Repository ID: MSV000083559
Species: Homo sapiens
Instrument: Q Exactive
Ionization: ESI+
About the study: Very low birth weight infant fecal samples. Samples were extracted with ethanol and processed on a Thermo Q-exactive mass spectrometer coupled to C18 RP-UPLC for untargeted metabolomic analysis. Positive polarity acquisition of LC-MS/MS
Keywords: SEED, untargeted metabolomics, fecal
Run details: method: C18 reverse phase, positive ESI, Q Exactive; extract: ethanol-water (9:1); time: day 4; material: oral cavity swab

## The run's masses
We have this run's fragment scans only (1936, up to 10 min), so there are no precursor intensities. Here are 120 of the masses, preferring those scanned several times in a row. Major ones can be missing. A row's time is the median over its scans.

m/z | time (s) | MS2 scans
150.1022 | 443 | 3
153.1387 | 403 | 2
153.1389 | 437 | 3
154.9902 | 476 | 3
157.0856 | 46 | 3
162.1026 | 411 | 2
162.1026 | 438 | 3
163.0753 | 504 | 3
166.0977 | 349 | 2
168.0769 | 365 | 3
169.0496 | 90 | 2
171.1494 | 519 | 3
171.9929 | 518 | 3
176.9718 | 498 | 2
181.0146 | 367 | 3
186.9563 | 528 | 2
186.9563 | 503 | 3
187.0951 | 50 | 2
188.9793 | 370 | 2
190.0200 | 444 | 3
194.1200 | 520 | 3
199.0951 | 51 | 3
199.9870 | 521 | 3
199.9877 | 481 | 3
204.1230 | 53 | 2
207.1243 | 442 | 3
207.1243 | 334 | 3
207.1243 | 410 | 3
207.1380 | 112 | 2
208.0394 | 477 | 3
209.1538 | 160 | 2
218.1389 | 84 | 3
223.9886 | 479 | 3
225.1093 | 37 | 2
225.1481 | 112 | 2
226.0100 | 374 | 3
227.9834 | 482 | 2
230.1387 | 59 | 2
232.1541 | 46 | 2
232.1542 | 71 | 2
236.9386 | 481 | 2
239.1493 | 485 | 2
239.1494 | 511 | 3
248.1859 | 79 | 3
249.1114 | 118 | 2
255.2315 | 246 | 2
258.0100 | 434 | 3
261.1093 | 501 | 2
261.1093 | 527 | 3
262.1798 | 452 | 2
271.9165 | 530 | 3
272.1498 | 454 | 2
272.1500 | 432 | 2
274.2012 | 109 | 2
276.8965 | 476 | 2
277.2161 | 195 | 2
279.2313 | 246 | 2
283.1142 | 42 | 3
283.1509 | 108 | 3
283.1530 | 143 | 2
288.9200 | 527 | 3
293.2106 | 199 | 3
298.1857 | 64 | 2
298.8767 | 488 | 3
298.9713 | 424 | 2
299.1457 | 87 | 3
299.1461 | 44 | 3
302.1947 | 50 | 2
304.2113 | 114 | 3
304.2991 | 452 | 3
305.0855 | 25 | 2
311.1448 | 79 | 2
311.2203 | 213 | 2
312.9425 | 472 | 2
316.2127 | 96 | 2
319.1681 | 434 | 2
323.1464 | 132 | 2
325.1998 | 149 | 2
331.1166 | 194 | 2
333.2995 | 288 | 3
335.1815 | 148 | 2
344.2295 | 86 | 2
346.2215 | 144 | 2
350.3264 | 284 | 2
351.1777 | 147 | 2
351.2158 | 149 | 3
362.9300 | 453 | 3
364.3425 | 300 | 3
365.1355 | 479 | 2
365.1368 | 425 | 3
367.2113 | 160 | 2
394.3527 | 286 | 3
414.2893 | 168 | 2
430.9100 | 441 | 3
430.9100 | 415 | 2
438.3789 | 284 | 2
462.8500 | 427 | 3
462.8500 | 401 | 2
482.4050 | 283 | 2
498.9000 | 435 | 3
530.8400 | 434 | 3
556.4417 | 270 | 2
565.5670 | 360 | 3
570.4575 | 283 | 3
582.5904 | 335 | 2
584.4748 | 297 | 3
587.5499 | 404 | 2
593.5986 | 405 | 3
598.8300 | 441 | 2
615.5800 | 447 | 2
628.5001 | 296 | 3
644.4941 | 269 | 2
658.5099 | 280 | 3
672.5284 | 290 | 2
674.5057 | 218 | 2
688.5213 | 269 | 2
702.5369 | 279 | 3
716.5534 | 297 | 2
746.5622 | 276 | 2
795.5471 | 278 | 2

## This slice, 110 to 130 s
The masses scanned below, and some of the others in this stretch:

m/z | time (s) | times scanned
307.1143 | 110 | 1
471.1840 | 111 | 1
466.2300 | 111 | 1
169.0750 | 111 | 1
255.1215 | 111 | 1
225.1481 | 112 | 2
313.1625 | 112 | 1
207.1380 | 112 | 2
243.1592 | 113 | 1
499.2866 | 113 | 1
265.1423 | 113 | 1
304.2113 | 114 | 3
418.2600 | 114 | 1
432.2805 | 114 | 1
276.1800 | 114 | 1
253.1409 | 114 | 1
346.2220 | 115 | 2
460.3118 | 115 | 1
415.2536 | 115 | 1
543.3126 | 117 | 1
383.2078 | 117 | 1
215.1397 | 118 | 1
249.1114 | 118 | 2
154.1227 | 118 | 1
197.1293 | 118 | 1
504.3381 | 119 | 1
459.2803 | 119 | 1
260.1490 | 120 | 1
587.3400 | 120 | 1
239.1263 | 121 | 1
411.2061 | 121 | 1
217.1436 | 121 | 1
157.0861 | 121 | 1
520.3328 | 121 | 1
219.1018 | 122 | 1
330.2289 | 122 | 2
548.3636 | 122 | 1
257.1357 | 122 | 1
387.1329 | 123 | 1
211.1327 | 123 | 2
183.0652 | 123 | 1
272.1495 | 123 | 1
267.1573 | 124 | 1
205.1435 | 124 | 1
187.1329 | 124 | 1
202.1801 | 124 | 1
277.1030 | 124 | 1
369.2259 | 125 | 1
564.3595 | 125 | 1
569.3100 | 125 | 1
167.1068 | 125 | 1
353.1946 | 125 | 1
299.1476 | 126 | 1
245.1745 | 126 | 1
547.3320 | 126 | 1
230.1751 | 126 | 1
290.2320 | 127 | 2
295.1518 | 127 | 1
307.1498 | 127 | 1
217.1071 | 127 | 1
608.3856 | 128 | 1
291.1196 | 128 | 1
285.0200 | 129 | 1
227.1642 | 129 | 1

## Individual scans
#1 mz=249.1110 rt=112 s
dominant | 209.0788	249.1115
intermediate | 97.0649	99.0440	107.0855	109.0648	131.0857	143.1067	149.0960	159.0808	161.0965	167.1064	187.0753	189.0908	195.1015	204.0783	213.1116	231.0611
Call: Composition C14H17O4+; not identified further.

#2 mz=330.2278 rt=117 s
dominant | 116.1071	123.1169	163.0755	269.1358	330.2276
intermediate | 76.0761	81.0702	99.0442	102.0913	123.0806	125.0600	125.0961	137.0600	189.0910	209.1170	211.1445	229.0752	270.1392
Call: Tentative composition C17H32NO5+. Confidence 0.81.
Peak formulas, by exact mass: 330.2276: precursor; 163.0755: C10H11O2+; 137.0600: C8H9O2+; 125.0961: C8H13O+; 125.0600: C7H9O2+; 123.1169: C9H15+; 123.0806: C8H11O+; 116.1071: C6H14NO+; 102.0913: C5H12NO+; 99.0442: C5H7O2+; 81.0702: C6H9+; 76.0761: C3H10NO+

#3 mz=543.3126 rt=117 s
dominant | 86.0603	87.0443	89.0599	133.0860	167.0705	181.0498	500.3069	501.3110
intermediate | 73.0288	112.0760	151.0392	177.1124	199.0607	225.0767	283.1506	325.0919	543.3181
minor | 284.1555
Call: Ranked ion formulas (unconfirmed): C27H47N2O7S+, score 0.12. Neutral losses: HNCO to 500.3069. Low-mass fragments fit 112.0760 C6H10NO+, 89.0599 C4H9O2+, 87.0443 C4H7O2+, 86.0603 C4H8NO+, 73.0288 C3H5O2+.

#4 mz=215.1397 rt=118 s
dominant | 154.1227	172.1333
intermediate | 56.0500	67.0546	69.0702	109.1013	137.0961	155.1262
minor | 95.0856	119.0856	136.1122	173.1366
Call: Likely Dethiobiotin, CC1NC(=O)NC1CCCCCC(=O)O (C10H18N2O3, [M+H]+). Confidence 0.78.
Peak formulas, by exact mass: 172.1333: C9H18NO2+; 154.1227: C9H16NO+; 137.0961: C9H13O+; 119.0856: C9H11+; 109.1013: C8H13+; 95.0856: C7H11+; 69.0702: C5H9+; 67.0546: C5H7+; 56.0500: C3H6N+
Candidates for C10H18N2O3 [M+H]+, with the chance of each: 0.78 Dethiobiotin, CC1NC(=O)NC1CCCCCC(=O)O; 0.22 something else

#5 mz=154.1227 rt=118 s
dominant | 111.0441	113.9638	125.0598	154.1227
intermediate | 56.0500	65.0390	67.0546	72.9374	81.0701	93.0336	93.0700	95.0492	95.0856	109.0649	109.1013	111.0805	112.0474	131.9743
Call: Composition C9H16NO+; not identified further. Much of the strong signal is not assigned to this ion.

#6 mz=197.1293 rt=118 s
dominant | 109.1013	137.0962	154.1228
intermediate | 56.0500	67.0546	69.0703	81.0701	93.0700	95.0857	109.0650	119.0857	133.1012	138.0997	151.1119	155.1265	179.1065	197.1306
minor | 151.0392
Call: Appears at about the same time as scan 4, and the two masses fit one molecule, C10H18N2O3, as [M+H]+ there and [M+H-H2O]+ here. That would make the ion C10H17N2O2+.
Peak formulas, by exact mass: 197.1306: precursor; 154.1228: C9H16NO+; 137.0962: C9H13O+; 119.0857: C9H11+; 109.1013: C8H13+; 109.0650: C7H9O+; 95.0857: C7H11+; 93.0700: C7H9+; 81.0701: C6H9+; 69.0703: C5H9+; 67.0546: C5H7+; 56.0500: C3H6N+

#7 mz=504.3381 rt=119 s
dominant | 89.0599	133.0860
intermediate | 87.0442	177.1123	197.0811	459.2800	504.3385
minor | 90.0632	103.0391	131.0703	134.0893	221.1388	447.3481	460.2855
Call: Tentatively CCOCCOCCOCCOCCOCCOCCOCCOCCOCCOCCO (C22H46O11, [M+NH4]+). Confidence 0.63. Likely class: Organooxygen compounds.
Peak formulas, by exact mass: 504.3385: precursor; 459.2800: C20H43O11+; 197.0811: C10H13O4+; 177.1123: C8H17O4+; 133.0860: C6H13O3+; 103.0391: C4H7O3+; 89.0599: C4H9O2+; 87.0442: C4H7O2+
Candidates for C22H46O11 [M+NH4]+, with the chance of each: 0.63 CCOCCOCCOCCOCCOCCOCCOCCOCCOCCOCCO; 0.03 OCCOCCOCCOCCOCCCCOCCOCCOCCOCCOCCO; 0.34 something else

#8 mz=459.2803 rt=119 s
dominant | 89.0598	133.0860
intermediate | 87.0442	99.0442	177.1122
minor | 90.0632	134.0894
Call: Likely decaethylene glycol, OCCOCCOCCOCCOCCOCCOCCOCCOCCOCCO (C20H42O11, [M+H]+). Confidence 0.77. Likely class: Organooxygen compounds.
Peak formulas, by exact mass: 177.1122: C8H17O4+ (piece *CCOCCOCCOCCO); 133.0860: C6H13O3+ (piece *CCOCCOCCO); 99.0442: C5H7O2+; 89.0598: C4H9O2+ (piece *CCOCCO); 87.0442: C4H7O2+
Candidates for C20H42O11 [M+H]+, with the chance of each: 0.77 decaethylene glycol, OCCOCCOCCOCCOCCOCCOCCOCCOCCOCCO; 0.23 something else

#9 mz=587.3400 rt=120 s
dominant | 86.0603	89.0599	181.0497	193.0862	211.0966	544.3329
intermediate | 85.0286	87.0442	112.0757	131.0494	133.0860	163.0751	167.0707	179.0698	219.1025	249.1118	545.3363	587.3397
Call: Neutral losses: HNCO to 544.3329. Low-mass fragments fit 89.0599 C4H9O2+, 87.0442 C4H7O2+, 86.0603 C4H8NO+, 85.0286 C4H5O2+.

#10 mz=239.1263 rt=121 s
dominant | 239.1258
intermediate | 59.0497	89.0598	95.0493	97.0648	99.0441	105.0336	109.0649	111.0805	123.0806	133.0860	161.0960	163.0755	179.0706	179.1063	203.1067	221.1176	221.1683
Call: Composition C11H20NaO4+; not identified further. Another ion of the same compound would help confirm this. Confidence 0.95.
Peak formulas, by exact mass: 239.1258: precursor; 179.1063: C11H15O2+; 161.0960: C11H13O+; 133.0860: C6H13O3+; 123.0806: C8H11O+; 111.0805: C7H11O+; 109.0649: C7H9O+; 105.0336: C7H5O+; 99.0441: C5H7O2+; 97.0648: C6H9O+; 95.0493: C6H7O+; 89.0598: C4H9O2+; 59.0497: C3H7O+

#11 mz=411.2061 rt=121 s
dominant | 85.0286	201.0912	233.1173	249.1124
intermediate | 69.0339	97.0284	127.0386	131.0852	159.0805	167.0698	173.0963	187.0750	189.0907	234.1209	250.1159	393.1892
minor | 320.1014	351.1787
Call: Low-mass fragments fit 131.0852 C10H11+, 85.0286 C4H5O2+, 69.0339 C4H5O+.

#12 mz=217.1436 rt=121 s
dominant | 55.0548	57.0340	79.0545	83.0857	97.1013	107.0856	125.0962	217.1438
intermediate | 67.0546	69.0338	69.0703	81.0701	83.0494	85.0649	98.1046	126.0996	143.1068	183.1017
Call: A weak lead: MG 8:0;O, C11H22O5, [M+H-H2O]+. Confidence 0.78.
Peak formulas, by exact mass: 217.1438: precursor; 183.1017: C10H15O3+; 143.1068: C8H15O2+; 125.0962: C8H13O+; 107.0856: C8H11+; 97.1013: C7H13+; 85.0649: C5H9O+; 83.0857: C6H11+; 83.0494: C5H7O+; 81.0701: C6H9+; 79.0545: C6H7+; 69.0703: C5H9+; 69.0338: C4H5O+; 67.0546: C5H7+; 57.0340: C3H5O+; 55.0548: C4H7+

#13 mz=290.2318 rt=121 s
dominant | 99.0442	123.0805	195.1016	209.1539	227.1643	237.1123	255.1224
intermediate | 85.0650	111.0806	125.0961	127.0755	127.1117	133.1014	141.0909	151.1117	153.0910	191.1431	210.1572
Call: Tentative composition C15H32NO4+. Confidence 0.61.
Peak formulas, by exact mass: 227.1643: C13H23O3+; 209.1539: C13H21O2+; 191.1431: C13H19O+; 153.0910: C9H13O2+; 151.1117: C10H15O+; 141.0909: C8H13O2+; 133.1014: C10H13+; 127.1117: C8H15O+; 127.0755: C7H11O2+; 125.0961: C8H13O+; 123.0805: C8H11O+; 111.0806: C7H11O+; 99.0442: C5H7O2+; 85.0650: C5H9O+

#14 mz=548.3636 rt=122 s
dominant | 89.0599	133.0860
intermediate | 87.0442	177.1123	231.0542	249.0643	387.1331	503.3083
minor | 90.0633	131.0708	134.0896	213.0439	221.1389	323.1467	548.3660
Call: Ion C24H54NO12+, likely [M+NH4]+ of C24H50O12; structure open. Confidence 0.94. Likely class: Organooxygen compounds.
Peak formulas, by exact mass: 548.3660: precursor; 503.3083: C22H47O12+; 177.1123: C8H17O4+; 133.0860: C6H13O3+; 89.0599: C4H9O2+; 87.0442: C4H7O2+

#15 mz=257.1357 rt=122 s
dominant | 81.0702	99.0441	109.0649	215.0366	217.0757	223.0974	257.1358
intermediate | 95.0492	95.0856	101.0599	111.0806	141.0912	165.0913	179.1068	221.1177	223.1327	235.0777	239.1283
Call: Ion C11H22NaO5+, likely [M+Na]+ of C11H22O5; structure open. Another ion of the same compound would help confirm this. Confidence 0.91.
Peak formulas, by exact mass: 257.1358: precursor; 179.1068: C11H15O2+; 165.0913: C10H13O2+; 141.0912: C8H13O2+; 111.0806: C7H11O+; 109.0649: C7H9O+; 101.0599: C5H9O2+; 99.0441: C5H7O2+; 95.0856: C7H11+; 95.0492: C6H7O+; 81.0702: C6H9+

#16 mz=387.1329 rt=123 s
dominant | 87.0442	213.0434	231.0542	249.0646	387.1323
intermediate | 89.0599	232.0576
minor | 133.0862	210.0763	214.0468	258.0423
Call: Ranked ion formulas (unconfirmed): C15H23N4O6S+, score 0.13. Low-mass fragments fit 89.0599 C4H9O2+, 87.0442 C4H7O2+.

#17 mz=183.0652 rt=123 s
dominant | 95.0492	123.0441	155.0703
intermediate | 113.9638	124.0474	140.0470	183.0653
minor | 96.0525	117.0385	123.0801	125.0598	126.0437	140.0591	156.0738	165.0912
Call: Ion C9H11O4+, likely [M+H]+ of C9H10O4; structure open. Confidence 0.96.
Peak formulas, by exact mass: 183.0653: precursor; 155.0703: C8H11O3+; 140.0470: C7H8O3+•; 123.0441: C7H7O2+; 95.0492: C6H7O+
Candidates for C9H10O4 [M+H]+, with the chance of each: 0.29 Syringaldehyde, COc1cc(C=O)cc(OC)c1O; 0.03 5-hydroxy-2,4-dimethoxybenzaldehyde, COc1cc(OC)c(C=O)cc1O; 0.03 4-hydroxy-2,5-dimethoxybenzaldehyde, COc1cc(C=O)c(OC)cc1O; 0.65 something else

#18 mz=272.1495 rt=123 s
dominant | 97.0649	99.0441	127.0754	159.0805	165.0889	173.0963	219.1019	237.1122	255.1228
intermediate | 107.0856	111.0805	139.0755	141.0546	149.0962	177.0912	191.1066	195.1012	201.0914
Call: Ion C13H22NO5+, likely [M+NH4]+ of C13H18O5; structure open. Confidence 0.77.
Peak formulas, by exact mass: 255.1228: C13H19O5+; 237.1122: C13H17O4+; 219.1019: C13H15O3+; 201.0914: C13H13O2+; 195.1012: C11H15O3+; 191.1066: C12H15O2+; 177.0912: C11H13O2+; 173.0963: C12H13O+; 159.0805: C11H11O+; 149.0962: C10H13O+; 141.0546: C7H9O3+; 139.0755: C8H11O2+; 127.0754: C7H11O2+; 111.0805: C7H11O+; 107.0856: C8H11+; 99.0441: C5H7O2+; 97.0649: C6H9O+

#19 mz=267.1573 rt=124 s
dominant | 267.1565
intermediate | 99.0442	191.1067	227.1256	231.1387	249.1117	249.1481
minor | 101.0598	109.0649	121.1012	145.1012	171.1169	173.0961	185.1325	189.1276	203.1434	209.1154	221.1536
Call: Neutral losses: H2O to 249.1481. Low-mass fragments fit 145.1012 C11H13+, 121.1012 C9H13+.

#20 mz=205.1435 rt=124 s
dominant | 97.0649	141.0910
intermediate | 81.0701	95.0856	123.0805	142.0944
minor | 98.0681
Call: Ion C10H21O4+, likely [M+H]+ of C10H20O4; structure open. Confidence 0.99.
Peak formulas, by exact mass: 141.0910: C8H13O2+; 123.0805: C8H11O+; 97.0649: C6H9O+; 95.0856: C7H11+; 81.0701: C6H9+

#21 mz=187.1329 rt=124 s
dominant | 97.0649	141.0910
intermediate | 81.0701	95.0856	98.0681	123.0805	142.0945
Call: Appears at about the same time as scan 20, and the two masses fit one molecule, C10H20O4, as [M+H]+ there and [M+H-H2O]+ here. The ion is then C10H19O3+.
Peak formulas, by exact mass: 141.0910: C8H13O2+; 123.0805: C8H11O+; 97.0649: C6H9O+; 95.0856: C7H11+; 81.0701: C6H9+
Candidates for C10H18O3 [M+H]+, with the chance of each: 0.09 ethyl 3-(oxan-3-yl)propanoate, CCOC(=O)CCC1CCCOC1; 0.04 ethyl 2-(2-methyloxan-4-yl)acetate, CCOC(=O)CC1CCOC(C)C1; 0.87 something else

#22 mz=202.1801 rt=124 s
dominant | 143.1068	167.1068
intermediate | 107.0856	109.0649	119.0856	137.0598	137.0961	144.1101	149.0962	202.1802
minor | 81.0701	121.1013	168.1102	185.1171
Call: Tentatively Hexanoylcholine, CCCCCC(=O)OCC[N+](C)(C)C (C11H24NO2, [M]+). Confidence 0.70. Likely class: Organonitrogen compounds.
Peak formulas, by exact mass: 202.1802: precursor; 143.1068: C8H15O2+; 121.1013: C9H13+; 109.0649: C7H9O+; 107.0856: C8H11+
Candidates for C11H24NO2 [M]+, with the chance of each: 0.70 Hexanoylcholine, CCCCCC(=O)OCC[N+](C)(C)C; 0.30 something else

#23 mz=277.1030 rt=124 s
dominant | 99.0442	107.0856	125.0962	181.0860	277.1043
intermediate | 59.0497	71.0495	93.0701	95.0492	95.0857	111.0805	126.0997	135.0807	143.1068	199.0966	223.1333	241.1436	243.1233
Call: Tentative composition C13H18NaO5+. A better scan would help confirm this. Confidence 0.62.
Peak formulas, by exact mass: 277.1043: precursor; 199.0966: C10H15O4+; 181.0860: C10H13O3+; 143.1068: C8H15O2+; 135.0807: C9H11O+; 125.0962: C8H13O+; 111.0805: C7H11O+; 107.0856: C8H11+; 99.0442: C5H7O2+; 95.0857: C7H11+; 95.0492: C6H7O+; 93.0701: C7H9+; 71.0495: C4H7O+; 59.0497: C3H7O+

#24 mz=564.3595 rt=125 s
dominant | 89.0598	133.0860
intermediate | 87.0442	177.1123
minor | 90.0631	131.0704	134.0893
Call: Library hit: dodecaethylene glycol; C24H50O13; [M+NH4]+; OCCOCCOCCOCCOCCOCCOCCOCCOCCOCCOCCOCCO. (Organic oxygen compounds / Organooxygen compounds).
Peak formulas, by exact mass: 177.1123: C8H17O4+ (piece *CCOCCOCCOCCO); 133.0860: C6H13O3+ (piece *CCOCCOCCO); 131.0704: C6H11O3+; 89.0598: C4H9O2+ (piece *CCOCCO); 87.0442: C4H7O2+

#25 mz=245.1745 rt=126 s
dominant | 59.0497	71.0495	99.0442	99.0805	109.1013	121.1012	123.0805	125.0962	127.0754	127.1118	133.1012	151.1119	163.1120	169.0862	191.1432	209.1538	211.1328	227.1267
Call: Ion C13H25O4+, likely [M+H]+ of C13H24O4; structure open. Confidence 0.95.
Peak formulas, by exact mass: 211.1328: C12H19O3+; 209.1538: C13H21O2+; 191.1432: C13H19O+; 163.1120: C11H15O+; 151.1119: C10H15O+; 133.1012: C10H13+; 127.1118: C8H15O+; 127.0754: C7H11O2+; 125.0962: C8H13O+; 123.0805: C8H11O+; 121.1012: C9H13+; 109.1013: C8H13+; 99.0805: C6H11O+; 99.0442: C5H7O2+; 71.0495: C4H7O+; 59.0497: C3H7O+

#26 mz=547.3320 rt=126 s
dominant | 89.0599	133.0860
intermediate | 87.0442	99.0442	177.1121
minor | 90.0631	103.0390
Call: Elutes with scan 24, and together they fit one molecule, C24H50O13, as [M+NH4]+ there and [M+H]+ here. Likely dodecaethylene glycol, OCCOCCOCCOCCOCCOCCOCCOCCOCCOCCOCCOCCO (C24H50O13, [M+H]+). Confidence 0.83. Likely class: Organooxygen compounds.
Peak formulas, by exact mass: 177.1121: C8H17O4+ (piece *CCOCCOCCOCCO); 133.0860: C6H13O3+ (piece *CCOCCOCCO); 99.0442: C5H7O2+; 89.0599: C4H9O2+ (piece *CCOCCO); 87.0442: C4H7O2+
Candidates for C24H50O13 [M+H]+, with the chance of each: 0.83 dodecaethylene glycol, OCCOCCOCCOCCOCCOCCOCCOCCOCCOCCOCCOCCO; 0.17 something else

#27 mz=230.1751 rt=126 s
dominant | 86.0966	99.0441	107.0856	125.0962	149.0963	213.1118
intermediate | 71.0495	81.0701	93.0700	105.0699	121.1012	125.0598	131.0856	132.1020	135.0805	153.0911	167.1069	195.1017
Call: Composition C12H24NO3+; not identified further. Confidence 1.00.
Peak formulas, by exact mass: 167.1069: C10H15O2+; 153.0911: C9H13O2+; 149.0963: C10H13O+; 135.0805: C9H11O+; 132.1020: C6H14NO2+; 131.0856: C10H11+; 125.0962: C8H13O+; 125.0598: C7H9O2+; 121.1012: C9H13+; 107.0856: C8H11+; 105.0699: C8H9+; 99.0441: C5H7O2+; 93.0700: C7H9+; 86.0966: C5H12N+; 81.0701: C6H9+; 71.0495: C4H7O+

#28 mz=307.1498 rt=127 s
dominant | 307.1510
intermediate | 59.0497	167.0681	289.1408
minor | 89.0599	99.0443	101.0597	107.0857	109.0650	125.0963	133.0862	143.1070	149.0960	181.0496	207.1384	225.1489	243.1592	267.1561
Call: Ion C15H24NaO5+, likely [M+Na]+ of C15H24O5; structure open. Confidence 0.96.
Peak formulas, by exact mass: 307.1510: precursor; 289.1408: C15H22NaO4+; 243.1592: C13H23O4+; 225.1489: C13H21O3+; 207.1384: C13H19O2+; 181.0496: C9H9O4+; 167.0681: C7H12NaO3+; 149.0960: C10H13O+; 143.1070: C8H15O2+; 133.0862: C6H13O3+; 125.0963: C8H13O+; 109.0650: C7H9O+; 107.0857: C8H11+; 101.0597: C5H9O2+; 99.0443: C5H7O2+; 89.0599: C4H9O2+; 59.0497: C3H7O+

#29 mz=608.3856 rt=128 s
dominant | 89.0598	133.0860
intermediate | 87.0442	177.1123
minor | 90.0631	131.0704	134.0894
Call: Level 3: C26H54O14 | [M+NH4]+ | HO-PEG13-OH or isomer | OCCOCCOCCOCCOCCOCCOCCOCCOCCOCCOCCOCCOCCO.
Peak formulas, by exact mass: 177.1123: C8H17O4+; 133.0860: C6H13O3+; 89.0598: C4H9O2+; 87.0442: C4H7O2+

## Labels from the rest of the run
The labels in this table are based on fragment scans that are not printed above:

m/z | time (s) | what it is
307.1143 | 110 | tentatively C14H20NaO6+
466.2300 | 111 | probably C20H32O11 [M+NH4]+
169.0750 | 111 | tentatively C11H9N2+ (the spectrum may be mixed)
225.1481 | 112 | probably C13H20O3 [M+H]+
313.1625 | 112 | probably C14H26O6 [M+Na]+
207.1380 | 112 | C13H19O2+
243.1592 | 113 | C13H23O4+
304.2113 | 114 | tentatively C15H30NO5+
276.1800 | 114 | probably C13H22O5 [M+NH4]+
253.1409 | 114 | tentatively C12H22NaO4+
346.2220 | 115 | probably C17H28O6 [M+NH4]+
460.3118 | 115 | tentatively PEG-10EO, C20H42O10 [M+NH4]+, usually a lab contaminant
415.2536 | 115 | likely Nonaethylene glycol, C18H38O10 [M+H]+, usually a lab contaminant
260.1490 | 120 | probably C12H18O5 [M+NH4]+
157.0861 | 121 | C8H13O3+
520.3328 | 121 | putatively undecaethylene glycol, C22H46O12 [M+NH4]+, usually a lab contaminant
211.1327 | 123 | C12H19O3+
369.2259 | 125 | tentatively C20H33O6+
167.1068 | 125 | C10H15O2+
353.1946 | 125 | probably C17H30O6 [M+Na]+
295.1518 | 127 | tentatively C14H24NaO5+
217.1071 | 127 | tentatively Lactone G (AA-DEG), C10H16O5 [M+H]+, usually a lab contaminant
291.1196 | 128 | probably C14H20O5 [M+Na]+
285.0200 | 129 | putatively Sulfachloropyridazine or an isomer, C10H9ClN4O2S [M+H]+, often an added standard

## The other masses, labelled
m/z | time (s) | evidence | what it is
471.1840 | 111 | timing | probably [M+Na]+ of the molecule that gives 466.2300 (C20H32O11)
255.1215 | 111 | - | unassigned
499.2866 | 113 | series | likely an ethoxylated polymer, in a series with steps of C2H4O
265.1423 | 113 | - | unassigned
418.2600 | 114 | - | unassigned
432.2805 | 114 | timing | probably [M+NH4]+ of the molecule that gives 415.2536 (likely Nonaethylene glycol), usually a lab contaminant
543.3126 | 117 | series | likely an ethoxylated polymer, in a series with steps of C2H4O
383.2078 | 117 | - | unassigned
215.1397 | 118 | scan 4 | likely Dethiobiotin, C10H18N2O3 [M+H]+
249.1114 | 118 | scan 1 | probably C14H17O4+
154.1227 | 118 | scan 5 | probably C9H16NO+ (the spectrum may be mixed)
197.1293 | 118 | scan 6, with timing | probably [M+H-H2O]+ of the molecule that gives 215.1397 (likely Dethiobiotin)
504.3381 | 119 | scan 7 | tentatively CCOCCOCCOCCOCCOCCOCCOCCOCCOCCOCCO, C22H46O11 [M+NH4]+, usually a lab contaminant
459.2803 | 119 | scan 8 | likely decaethylene glycol, C20H42O11 [M+H]+, usually a lab contaminant
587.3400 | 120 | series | likely an ethoxylated polymer, in a series with steps of C2H4O
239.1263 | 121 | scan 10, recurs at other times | probably C11H20NaO4+ (perhaps background, or a peak's tail)
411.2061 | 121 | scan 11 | unassigned
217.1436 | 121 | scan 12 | tentatively MG 8:0;O, C11H22O5 [M+H-H2O]+
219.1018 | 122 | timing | probably [M+H-2H2O]+ of the molecule that gives 272.1495 (C13H18O5)
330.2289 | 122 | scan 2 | tentatively C17H32NO5+
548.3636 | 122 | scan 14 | probably C24H50O12 [M+NH4]+, in a PEG-type series, so probably a contaminant
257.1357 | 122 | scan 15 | probably C11H22O5 [M+Na]+
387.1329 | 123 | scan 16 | unassigned
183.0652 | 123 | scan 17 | probably C9H10O4 [M+H]+
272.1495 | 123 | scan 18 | probably C13H18O5 [M+NH4]+
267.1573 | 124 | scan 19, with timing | probably [M+Na]+ of the molecule that gives 245.1745 (C13H24O4)
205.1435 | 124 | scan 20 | probably C10H20O4 [M+H]+
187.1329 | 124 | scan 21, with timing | probably [M+H-H2O]+ of the molecule that gives 205.1435 (C10H20O4)
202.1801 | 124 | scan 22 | tentatively Hexanoylcholine, C11H24NO2 [M]+
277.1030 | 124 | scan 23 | tentatively C13H18NaO5+
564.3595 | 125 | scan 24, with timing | probably [M+NH4]+ of the molecule that gives 547.3320 (likely dodecaethylene glycol), usually a lab contaminant
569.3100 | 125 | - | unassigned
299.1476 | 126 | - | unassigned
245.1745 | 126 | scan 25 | probably C13H24O4 [M+H]+
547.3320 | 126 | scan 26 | likely dodecaethylene glycol, C24H50O13 [M+H]+, usually a lab contaminant
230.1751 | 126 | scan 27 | C12H24NO3+
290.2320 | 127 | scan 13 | tentatively C15H32NO4+
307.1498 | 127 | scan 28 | probably C15H24O5 [M+Na]+
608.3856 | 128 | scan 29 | tentatively HO-PEG13-OH or an isomer, C26H54O14 [M+NH4]+, usually a lab contaminant
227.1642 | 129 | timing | probably [M+H-H2O]+ of the molecule that gives 245.1745 (C13H24O4)

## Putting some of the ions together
- At 111 s, 2 masses probably come from one molecule, C20H32O11: 466.2300 [M+NH4]+ and 471.1840 [M+Na]+.
- At 115 s, 2 masses probably come from one molecule, likely Nonaethylene glycol (C18H38O10), usually a lab contaminant: 415.2536 [M+H]+ and 432.2805 [M+NH4]+.
- At 118 s, 2 masses probably come from one molecule, likely Dethiobiotin (C10H18N2O3): 215.1397 [M+H]+ and 197.1293 [M+H-H2O]+.
- At 123 s, 2 masses probably come from one molecule, C13H18O5: 272.1495 [M+NH4]+ and 219.1018 [M+H-2H2O]+.
- At 124 s, 2 masses probably come from one molecule, C10H20O4: 205.1435 [M+H]+ and 187.1329 [M+H-H2O]+.
- At 126 s, 3 masses probably come from one molecule, C13H24O4: 245.1745 [M+H]+, 267.1573 [M+Na]+ and 227.1642 [M+H-H2O]+.
- At 126 s, 2 masses probably come from one molecule, likely dodecaethylene glycol (C24H50O13), usually a lab contaminant: 547.3320 [M+H]+ and 564.3595 [M+NH4]+.